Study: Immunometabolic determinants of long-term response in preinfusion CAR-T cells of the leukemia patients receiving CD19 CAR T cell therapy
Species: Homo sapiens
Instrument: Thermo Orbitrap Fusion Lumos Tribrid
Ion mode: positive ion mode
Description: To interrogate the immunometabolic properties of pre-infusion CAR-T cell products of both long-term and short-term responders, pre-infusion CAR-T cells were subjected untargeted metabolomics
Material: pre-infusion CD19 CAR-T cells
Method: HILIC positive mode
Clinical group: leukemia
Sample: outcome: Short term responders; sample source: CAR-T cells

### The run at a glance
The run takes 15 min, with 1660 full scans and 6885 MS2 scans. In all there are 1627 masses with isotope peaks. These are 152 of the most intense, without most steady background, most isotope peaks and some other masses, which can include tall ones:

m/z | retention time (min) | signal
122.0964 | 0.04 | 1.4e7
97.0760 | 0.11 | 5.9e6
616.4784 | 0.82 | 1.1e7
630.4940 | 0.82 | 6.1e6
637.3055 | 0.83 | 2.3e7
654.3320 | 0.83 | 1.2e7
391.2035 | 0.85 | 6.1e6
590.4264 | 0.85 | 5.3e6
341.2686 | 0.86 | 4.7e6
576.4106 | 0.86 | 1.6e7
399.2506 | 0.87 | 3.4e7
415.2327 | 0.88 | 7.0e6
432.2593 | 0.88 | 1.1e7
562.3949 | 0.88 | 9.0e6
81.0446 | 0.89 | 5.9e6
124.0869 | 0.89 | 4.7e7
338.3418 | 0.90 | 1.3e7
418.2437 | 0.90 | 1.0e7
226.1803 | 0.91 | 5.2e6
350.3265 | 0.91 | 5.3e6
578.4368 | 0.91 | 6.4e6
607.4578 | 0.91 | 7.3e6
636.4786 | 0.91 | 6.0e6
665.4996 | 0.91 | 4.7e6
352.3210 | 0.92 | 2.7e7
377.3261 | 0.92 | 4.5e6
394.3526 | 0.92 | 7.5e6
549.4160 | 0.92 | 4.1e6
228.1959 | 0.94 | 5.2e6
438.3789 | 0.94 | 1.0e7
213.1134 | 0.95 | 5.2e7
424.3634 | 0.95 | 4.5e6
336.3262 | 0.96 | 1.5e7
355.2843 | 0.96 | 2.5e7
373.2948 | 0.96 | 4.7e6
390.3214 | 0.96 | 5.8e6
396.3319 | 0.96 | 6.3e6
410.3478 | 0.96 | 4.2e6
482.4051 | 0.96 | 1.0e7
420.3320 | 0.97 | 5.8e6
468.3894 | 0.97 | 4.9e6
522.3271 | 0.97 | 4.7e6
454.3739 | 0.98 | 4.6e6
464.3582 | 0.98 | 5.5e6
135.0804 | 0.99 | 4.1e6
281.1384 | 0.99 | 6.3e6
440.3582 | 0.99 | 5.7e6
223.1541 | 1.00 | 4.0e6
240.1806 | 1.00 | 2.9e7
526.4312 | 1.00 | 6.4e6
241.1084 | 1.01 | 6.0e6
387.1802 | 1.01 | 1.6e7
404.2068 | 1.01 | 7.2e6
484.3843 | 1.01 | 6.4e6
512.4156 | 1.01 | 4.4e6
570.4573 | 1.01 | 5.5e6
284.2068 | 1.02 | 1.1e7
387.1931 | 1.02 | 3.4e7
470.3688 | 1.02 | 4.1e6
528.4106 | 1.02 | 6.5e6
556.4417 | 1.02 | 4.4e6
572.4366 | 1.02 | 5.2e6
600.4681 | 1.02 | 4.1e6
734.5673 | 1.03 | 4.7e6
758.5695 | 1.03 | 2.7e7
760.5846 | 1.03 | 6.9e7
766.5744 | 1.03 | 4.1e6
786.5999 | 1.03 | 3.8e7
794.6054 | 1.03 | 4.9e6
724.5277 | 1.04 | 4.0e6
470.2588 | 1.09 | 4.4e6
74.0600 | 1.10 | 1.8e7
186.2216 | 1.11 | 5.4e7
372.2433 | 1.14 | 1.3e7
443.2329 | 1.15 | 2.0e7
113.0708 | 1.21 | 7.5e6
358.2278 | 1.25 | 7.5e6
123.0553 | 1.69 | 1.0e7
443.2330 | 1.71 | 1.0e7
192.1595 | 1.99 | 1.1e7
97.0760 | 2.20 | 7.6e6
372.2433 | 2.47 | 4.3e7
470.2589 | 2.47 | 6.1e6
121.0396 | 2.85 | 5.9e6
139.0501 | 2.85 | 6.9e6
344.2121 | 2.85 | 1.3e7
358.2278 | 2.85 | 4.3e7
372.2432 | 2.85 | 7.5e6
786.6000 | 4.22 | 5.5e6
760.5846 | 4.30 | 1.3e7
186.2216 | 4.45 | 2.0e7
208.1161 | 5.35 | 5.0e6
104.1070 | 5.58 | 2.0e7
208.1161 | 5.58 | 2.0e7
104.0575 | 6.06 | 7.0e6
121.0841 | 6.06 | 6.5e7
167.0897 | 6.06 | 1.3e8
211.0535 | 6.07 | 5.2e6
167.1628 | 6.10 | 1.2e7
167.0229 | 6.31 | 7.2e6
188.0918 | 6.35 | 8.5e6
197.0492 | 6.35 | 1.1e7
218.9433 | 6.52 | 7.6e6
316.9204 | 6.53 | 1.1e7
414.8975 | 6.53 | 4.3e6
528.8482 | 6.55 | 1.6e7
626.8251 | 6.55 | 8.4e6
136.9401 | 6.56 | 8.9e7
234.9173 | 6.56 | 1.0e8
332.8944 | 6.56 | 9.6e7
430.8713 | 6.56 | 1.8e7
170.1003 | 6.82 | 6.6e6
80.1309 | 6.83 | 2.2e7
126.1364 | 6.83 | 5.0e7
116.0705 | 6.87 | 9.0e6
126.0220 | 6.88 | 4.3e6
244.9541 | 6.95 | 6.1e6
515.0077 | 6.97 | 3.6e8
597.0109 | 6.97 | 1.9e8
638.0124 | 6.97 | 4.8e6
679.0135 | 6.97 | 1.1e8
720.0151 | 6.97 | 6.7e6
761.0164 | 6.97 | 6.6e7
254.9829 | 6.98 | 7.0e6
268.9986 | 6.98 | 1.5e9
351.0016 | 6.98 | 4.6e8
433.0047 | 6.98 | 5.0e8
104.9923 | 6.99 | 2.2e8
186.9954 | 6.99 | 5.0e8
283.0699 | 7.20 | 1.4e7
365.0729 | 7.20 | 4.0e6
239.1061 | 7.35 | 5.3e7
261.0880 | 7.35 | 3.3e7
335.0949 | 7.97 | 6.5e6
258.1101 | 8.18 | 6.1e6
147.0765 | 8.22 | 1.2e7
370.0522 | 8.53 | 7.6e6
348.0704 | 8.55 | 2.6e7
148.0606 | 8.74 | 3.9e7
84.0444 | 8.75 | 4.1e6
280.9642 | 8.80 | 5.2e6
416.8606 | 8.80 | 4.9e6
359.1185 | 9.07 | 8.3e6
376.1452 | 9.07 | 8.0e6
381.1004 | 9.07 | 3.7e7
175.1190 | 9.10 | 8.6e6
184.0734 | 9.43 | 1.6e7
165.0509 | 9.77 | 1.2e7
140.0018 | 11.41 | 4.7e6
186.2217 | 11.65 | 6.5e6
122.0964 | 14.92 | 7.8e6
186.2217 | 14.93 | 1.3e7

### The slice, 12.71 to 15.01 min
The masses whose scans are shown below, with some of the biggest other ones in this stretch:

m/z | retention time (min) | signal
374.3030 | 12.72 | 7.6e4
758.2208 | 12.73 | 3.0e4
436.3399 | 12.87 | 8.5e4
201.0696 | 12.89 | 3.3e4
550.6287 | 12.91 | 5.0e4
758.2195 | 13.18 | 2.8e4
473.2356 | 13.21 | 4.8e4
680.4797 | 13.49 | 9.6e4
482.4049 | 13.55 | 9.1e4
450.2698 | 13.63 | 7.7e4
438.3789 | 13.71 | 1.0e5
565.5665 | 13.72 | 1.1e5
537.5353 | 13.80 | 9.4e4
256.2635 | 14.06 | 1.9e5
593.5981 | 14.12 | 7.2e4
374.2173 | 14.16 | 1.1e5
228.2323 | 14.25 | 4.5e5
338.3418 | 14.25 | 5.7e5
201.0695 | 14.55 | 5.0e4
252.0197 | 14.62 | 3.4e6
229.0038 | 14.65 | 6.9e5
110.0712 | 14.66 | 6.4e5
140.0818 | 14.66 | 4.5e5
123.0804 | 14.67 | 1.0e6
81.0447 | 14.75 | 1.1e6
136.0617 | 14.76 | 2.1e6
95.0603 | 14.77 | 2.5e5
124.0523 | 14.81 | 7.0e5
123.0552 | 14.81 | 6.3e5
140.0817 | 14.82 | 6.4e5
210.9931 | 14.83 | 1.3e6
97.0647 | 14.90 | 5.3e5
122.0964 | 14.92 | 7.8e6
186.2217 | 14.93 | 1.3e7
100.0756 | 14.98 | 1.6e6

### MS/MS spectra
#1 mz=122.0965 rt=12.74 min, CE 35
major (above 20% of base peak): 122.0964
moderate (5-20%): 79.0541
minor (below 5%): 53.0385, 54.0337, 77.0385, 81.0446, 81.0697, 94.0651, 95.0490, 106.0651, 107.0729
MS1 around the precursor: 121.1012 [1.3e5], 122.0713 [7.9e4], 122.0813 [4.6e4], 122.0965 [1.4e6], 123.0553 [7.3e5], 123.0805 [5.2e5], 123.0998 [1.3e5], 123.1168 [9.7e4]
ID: Ion formula C8H12N+; adduct and structure open.
Fragment ions:
122.0964 C8H12N+ precursor
107.0729 C7H9N+•
106.0651 C7H8N+ (loss of CH4)
94.0651 C6H8N+ (loss of C2H4)
81.0697 C6H9+ (loss of C2H3N)
79.0541 C6H7+ (loss of C2H5N)
77.0385 C6H5+ (loss of C2H7N)
54.0337 C3H4N+ (loss of C5H8)
53.0385 C4H5+ (loss of C4H7N)

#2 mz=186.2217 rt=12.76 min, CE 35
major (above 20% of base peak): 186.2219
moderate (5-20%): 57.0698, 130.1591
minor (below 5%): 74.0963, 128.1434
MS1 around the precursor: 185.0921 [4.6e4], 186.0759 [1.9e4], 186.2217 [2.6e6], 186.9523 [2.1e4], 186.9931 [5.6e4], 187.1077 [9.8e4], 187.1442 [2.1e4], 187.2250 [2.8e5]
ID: Ion formula C12H28N+; adduct and structure open.
Fragment ions:
186.2219 C12H28N+ precursor
130.1591 C8H20N+ (loss of C4H8)
128.1434 C8H18N+ (loss of C4H10)
74.0963 C4H12N+
57.0698 C4H9+

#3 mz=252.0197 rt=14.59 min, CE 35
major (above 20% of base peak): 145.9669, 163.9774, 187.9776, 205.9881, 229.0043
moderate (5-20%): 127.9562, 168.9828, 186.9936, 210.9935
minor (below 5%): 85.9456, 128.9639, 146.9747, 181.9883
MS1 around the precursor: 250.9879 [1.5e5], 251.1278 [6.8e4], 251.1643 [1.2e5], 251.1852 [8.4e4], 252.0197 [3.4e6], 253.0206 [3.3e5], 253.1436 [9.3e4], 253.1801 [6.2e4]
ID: Likely inorganic or metal-containing ion.

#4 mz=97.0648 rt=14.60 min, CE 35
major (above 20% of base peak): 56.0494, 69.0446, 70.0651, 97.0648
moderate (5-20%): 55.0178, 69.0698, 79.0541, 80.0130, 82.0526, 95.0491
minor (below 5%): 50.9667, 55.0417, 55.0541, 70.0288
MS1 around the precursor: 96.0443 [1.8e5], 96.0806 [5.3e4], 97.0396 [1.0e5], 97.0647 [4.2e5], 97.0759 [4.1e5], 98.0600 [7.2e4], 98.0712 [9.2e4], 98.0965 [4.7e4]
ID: Low-mass fragments fit 95.0491 C6H7O+, 79.0541 C6H7+, 69.0698 C5H9+, 69.0446 C3H5N2+, 56.0494 C3H6N+, 55.0541 C4H7+, 55.0178 C3H3O+. No confident formula. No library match. The spectrum may be mixed.

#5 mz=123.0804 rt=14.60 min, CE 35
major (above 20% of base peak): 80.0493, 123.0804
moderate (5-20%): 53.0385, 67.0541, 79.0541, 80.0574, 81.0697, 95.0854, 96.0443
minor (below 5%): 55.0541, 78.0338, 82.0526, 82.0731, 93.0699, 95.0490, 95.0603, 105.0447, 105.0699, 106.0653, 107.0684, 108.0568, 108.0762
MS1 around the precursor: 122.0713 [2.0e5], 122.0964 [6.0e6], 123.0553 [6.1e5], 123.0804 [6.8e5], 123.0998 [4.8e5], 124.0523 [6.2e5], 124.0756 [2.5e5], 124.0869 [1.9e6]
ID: Ion C8H11O+, likely [M+H]+ of C8H10O; structure open. The spectrum may be mixed.

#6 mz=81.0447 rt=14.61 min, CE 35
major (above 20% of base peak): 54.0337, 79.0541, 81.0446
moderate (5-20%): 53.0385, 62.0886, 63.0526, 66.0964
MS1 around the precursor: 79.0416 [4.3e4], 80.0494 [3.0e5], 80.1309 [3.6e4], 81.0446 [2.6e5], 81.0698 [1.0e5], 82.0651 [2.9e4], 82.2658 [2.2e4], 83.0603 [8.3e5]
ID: Precursor loses HCN to 54.0337. Low-mass fragments fit 54.0337 C3H4N+, 53.0385 C4H5+. Candidate ion formulas, none certain: C4H5N2+ 0.67. The first would be C4H4N2 as [M+H]+. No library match.

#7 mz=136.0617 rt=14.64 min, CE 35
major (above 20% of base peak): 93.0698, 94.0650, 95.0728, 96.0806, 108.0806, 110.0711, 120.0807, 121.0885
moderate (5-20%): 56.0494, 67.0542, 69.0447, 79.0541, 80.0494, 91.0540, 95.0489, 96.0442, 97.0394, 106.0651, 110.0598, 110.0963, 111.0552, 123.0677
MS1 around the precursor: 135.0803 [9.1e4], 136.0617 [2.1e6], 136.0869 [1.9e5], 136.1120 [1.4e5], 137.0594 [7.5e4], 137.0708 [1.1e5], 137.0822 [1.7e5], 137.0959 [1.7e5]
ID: Ion formula C5H6N5+; adduct and structure open. A better scan would help confirm this. Some main peaks are unassigned, so the spectrum may be mixed.

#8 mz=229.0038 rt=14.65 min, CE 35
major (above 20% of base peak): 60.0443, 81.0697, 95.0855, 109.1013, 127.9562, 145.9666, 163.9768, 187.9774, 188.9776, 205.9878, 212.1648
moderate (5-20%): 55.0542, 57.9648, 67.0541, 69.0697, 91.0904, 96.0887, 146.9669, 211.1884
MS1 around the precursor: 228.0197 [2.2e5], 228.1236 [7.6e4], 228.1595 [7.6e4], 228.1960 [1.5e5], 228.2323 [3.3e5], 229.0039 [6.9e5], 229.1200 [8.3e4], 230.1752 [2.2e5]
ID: Likely inorganic or metal-containing ion. A better scan would help confirm this.

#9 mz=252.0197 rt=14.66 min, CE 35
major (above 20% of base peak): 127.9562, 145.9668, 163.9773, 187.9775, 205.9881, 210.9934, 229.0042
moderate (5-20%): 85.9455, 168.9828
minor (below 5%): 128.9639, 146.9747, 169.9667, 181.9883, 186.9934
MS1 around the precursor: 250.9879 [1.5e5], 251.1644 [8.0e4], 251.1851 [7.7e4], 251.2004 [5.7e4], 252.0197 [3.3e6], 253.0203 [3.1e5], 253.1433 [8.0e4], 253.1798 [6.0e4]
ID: Likely inorganic or metal-containing ion.

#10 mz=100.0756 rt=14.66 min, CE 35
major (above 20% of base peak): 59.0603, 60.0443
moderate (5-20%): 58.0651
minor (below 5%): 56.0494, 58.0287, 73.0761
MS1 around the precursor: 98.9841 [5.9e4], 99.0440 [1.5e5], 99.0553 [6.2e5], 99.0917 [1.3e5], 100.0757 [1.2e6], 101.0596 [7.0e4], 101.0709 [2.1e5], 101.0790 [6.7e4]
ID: Ion formula C5H10NO+; adduct and structure open. Some main peaks are unassigned, so the spectrum may be mixed.

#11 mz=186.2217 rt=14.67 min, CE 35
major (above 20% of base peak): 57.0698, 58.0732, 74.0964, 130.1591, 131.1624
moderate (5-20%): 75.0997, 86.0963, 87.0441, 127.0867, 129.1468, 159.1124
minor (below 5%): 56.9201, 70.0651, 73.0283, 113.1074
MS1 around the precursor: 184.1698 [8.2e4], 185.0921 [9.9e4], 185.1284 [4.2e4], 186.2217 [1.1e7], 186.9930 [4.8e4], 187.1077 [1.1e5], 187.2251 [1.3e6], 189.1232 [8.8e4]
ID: Ion formula C12H28N+; adduct and structure open. Some main peaks are unassigned, so the spectrum may be mixed.

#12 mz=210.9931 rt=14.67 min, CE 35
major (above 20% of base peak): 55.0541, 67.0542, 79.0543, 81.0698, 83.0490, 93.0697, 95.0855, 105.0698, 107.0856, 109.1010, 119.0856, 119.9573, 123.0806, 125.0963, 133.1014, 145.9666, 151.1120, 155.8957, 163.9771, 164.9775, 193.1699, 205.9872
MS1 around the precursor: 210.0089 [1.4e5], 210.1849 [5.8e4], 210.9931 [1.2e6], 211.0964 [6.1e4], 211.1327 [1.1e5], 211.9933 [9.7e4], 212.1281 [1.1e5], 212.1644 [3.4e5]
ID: Likely inorganic or metal-containing ion. A better scan would help confirm this.

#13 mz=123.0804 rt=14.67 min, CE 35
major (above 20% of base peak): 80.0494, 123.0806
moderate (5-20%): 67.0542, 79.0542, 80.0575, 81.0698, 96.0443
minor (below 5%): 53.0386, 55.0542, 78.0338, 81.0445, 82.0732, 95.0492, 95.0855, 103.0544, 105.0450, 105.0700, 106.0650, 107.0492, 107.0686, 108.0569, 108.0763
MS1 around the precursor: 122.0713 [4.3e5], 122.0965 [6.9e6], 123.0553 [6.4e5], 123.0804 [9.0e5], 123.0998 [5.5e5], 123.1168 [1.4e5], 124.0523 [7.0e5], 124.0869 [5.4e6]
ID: Ion C8H11O+, likely [M+H]+ of C8H10O; structure open. The spectrum may be mixed.

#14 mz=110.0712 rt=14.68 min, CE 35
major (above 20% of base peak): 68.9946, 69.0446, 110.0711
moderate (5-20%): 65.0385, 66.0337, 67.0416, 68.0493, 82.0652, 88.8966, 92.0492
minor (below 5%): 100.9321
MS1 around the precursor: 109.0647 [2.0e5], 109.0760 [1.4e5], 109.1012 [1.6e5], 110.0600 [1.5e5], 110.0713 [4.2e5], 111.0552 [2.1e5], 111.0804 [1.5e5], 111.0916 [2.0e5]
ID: Ion formula C5H8N3+; adduct and structure open.

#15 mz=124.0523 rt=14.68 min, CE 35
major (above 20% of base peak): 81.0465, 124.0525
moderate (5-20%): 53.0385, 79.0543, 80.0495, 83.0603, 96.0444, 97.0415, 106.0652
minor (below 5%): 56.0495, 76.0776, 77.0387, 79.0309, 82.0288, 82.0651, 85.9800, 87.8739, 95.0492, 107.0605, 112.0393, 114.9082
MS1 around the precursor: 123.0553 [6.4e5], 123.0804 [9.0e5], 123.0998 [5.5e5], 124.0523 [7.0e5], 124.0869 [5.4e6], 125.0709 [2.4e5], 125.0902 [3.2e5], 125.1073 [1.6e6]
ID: Precursor loses HNCO to 81.0465. Low-mass fragments fit 96.0444 C5H6NO+, 95.0492 C6H7O+, 80.0495 C5H6N+, 79.0543 C6H7+, 53.0385 C4H5+. Candidate ion formulas, none certain: C3H11NO2P+ 0.10. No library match. The spectrum may be mixed.

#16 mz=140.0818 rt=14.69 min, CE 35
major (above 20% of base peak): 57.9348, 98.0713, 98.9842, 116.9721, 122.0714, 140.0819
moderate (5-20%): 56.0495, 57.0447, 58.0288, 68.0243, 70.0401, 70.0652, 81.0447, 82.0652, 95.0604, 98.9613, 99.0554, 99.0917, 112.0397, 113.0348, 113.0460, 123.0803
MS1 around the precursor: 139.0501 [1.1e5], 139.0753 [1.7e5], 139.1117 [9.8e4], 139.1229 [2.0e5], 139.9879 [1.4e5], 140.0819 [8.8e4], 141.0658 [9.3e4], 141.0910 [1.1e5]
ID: Ion C6H10N3O+, likely [M+H]+ of C6H9N3O; structure open. Likely class: Organonitrogen compounds. The spectrum may be mixed.
Fragment ions:
140.0819 C6H10N3O+ precursor
122.0714 C6H8N3+ (loss of H2O)
99.0554 C4H7N2O+ (loss of C2H3N)
98.0713 C4H8N3+ (loss of C2H2O)
95.0604 C5H7N2+ (loss of CH3NO)
82.0652 C5H8N+ (loss of CH2N2O)
81.0447 C4H5N2+ (loss of C2H5NO)
70.0652 C4H8N+ (loss of C2H2N2O)
58.0288 C2H4NO+ (loss of C4H6N2)
57.0447 C2H5N2+ (loss of C4H5NO)
56.0495 C3H6N+ (loss of C3H4N2O)

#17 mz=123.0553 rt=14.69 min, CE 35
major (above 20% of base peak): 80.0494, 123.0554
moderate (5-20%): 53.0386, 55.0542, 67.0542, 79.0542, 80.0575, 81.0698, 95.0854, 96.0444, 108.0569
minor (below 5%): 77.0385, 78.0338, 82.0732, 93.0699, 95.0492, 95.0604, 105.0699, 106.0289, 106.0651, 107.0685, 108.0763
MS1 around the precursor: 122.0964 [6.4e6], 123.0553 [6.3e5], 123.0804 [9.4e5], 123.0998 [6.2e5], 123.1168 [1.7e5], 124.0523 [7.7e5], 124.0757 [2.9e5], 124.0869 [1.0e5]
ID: [M+H]+ of C6H6N2O; best candidate, uncertain: Nicotinamide, NC(=O)c1cccnc1. The spectrum may be mixed.
Fragment ions:
123.0554 C6H7N2O+ precursor
106.0289 C6H4NO+ (loss of NH3)
96.0444 C5H6NO+ (loss of HCN)
95.0604 C5H7N2+ (loss of CO)
80.0494 C5H6N+ (loss of HNCO)
78.0338 C5H4N+ (loss of CH3NO)
67.0542 C5H7+ (loss of CN2O)
55.0542 C4H7+ (loss of C2N2O)
53.0386 C4H5+ (loss of C2H2N2O)
Structure candidates for C6H6N2O [M+H]+, most likely first:
Nicotinamide, NC(=O)c1cccnc1: 0.51
other: 0.49

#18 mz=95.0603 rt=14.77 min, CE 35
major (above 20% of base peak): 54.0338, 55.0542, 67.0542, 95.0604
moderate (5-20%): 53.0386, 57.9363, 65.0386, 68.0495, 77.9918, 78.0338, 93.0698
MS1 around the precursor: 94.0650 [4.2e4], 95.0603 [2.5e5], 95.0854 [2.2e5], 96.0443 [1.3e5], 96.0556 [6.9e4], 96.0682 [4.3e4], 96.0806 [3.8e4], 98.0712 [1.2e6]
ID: Ion formula C5H7N2+; adduct and structure open. Possibly formed in the source.
Fragment ions:
95.0604 C5H7N2+ precursor
78.0338 C5H4N+ (loss of NH3)
68.0495 C4H6N+ (loss of HCN)
55.0542 C4H7+ (loss of CN2)
54.0338 C3H4N+ (loss of C2H3N)
53.0386 C4H5+ (loss of CH2N2)

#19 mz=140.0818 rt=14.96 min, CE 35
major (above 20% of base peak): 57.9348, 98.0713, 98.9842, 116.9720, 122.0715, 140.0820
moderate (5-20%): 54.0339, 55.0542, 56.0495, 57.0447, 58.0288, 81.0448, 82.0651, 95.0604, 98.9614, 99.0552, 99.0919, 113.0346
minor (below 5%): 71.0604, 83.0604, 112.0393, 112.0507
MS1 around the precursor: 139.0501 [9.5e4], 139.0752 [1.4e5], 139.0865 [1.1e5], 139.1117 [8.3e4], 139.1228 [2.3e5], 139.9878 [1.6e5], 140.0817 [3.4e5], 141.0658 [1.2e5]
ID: Ion C6H10N3O+, likely [M+H]+ of C6H9N3O; structure open.
Fragment ions:
140.0820 C6H10N3O+ precursor
122.0715 C6H8N3+ (loss of H2O)
112.0507 C4H6N3O+ (loss of C2H4)
99.0552 C4H7N2O+ (loss of C2H3N)
98.0713 C4H8N3+ (loss of C2H2O)
95.0604 C5H7N2+ (loss of CH3NO)
83.0604 C4H7N2+ (loss of C2H3NO)
82.0651 C5H8N+ (loss of CH2N2O)
81.0448 C4H5N2+ (loss of C2H5NO)
71.0604 C3H7N2+ (loss of C3H3NO)
58.0288 C2H4NO+ (loss of C4H6N2)
57.0447 C2H5N2+ (loss of C4H5NO)
56.0495 C3H6N+ (loss of C3H4N2O)
55.0542 C4H7+ (loss of C2H3N3O)
54.0339 C3H4N+ (loss of C3H6N2O)
Structure candidates, most likely first:
N-(3-methyl-1H-imidazol-3-ium-5-yl)acetamide, CC(=O)Nc1c[n+](C)c[nH]1 as [M+H]+: 0.05
N-(1-methylpyrazol-4-yl)acetamide, CC(=O)Nc1cnn(C)c1 as [M+H]+: 0.05
other: 0.90

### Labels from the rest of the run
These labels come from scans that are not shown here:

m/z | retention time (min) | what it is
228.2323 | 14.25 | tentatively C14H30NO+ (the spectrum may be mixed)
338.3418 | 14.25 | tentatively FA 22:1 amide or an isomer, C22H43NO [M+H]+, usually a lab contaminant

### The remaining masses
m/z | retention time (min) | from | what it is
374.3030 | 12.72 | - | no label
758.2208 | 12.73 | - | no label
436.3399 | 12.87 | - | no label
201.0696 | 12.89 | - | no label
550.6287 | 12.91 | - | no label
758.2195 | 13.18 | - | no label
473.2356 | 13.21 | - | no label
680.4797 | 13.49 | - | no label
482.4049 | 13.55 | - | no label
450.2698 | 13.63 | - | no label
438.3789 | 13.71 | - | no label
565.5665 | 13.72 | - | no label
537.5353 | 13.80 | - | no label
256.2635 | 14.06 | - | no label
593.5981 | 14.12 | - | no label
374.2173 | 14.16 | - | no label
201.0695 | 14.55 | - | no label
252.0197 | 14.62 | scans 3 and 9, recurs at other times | probably an inorganic or metal-containing ion (perhaps background, or a peak's tail)
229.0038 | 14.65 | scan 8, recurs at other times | probably an inorganic or metal-containing ion (perhaps background, or a peak's tail)
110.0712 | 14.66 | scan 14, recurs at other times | probably C5H8N3+ (perhaps background, or a peak's tail)
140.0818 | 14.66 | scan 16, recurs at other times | probably C6H9N3O [M+H]+ (the spectrum may be mixed) (perhaps background, or a peak's tail)
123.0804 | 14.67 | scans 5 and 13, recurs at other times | probably C8H10O [M+H]+ (the spectrum may be mixed) (perhaps background, or a peak's tail)
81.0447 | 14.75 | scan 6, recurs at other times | no label (perhaps background, or a peak's tail)
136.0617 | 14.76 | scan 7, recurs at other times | probably C5H6N5+ (the spectrum may be mixed) (perhaps background, or a peak's tail)
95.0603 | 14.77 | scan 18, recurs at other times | C5H7N2+ (perhaps background, or a peak's tail)
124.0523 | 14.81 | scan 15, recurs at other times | no label (perhaps background, or a peak's tail)
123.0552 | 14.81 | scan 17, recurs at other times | tentatively Nicotinamide, C6H6N2O [M+H]+ (the spectrum may be mixed) (perhaps background, or a peak's tail)
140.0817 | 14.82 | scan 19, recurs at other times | probably C6H9N3O [M+H]+ (perhaps background, or a peak's tail)
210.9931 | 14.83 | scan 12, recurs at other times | probably an inorganic or metal-containing ion (perhaps background, or a peak's tail)
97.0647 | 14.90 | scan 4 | no label
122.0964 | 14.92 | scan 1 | C8H12N+
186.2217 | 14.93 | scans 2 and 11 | C12H28N+
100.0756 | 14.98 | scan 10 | probably C5H10NO+ (the spectrum may be mixed)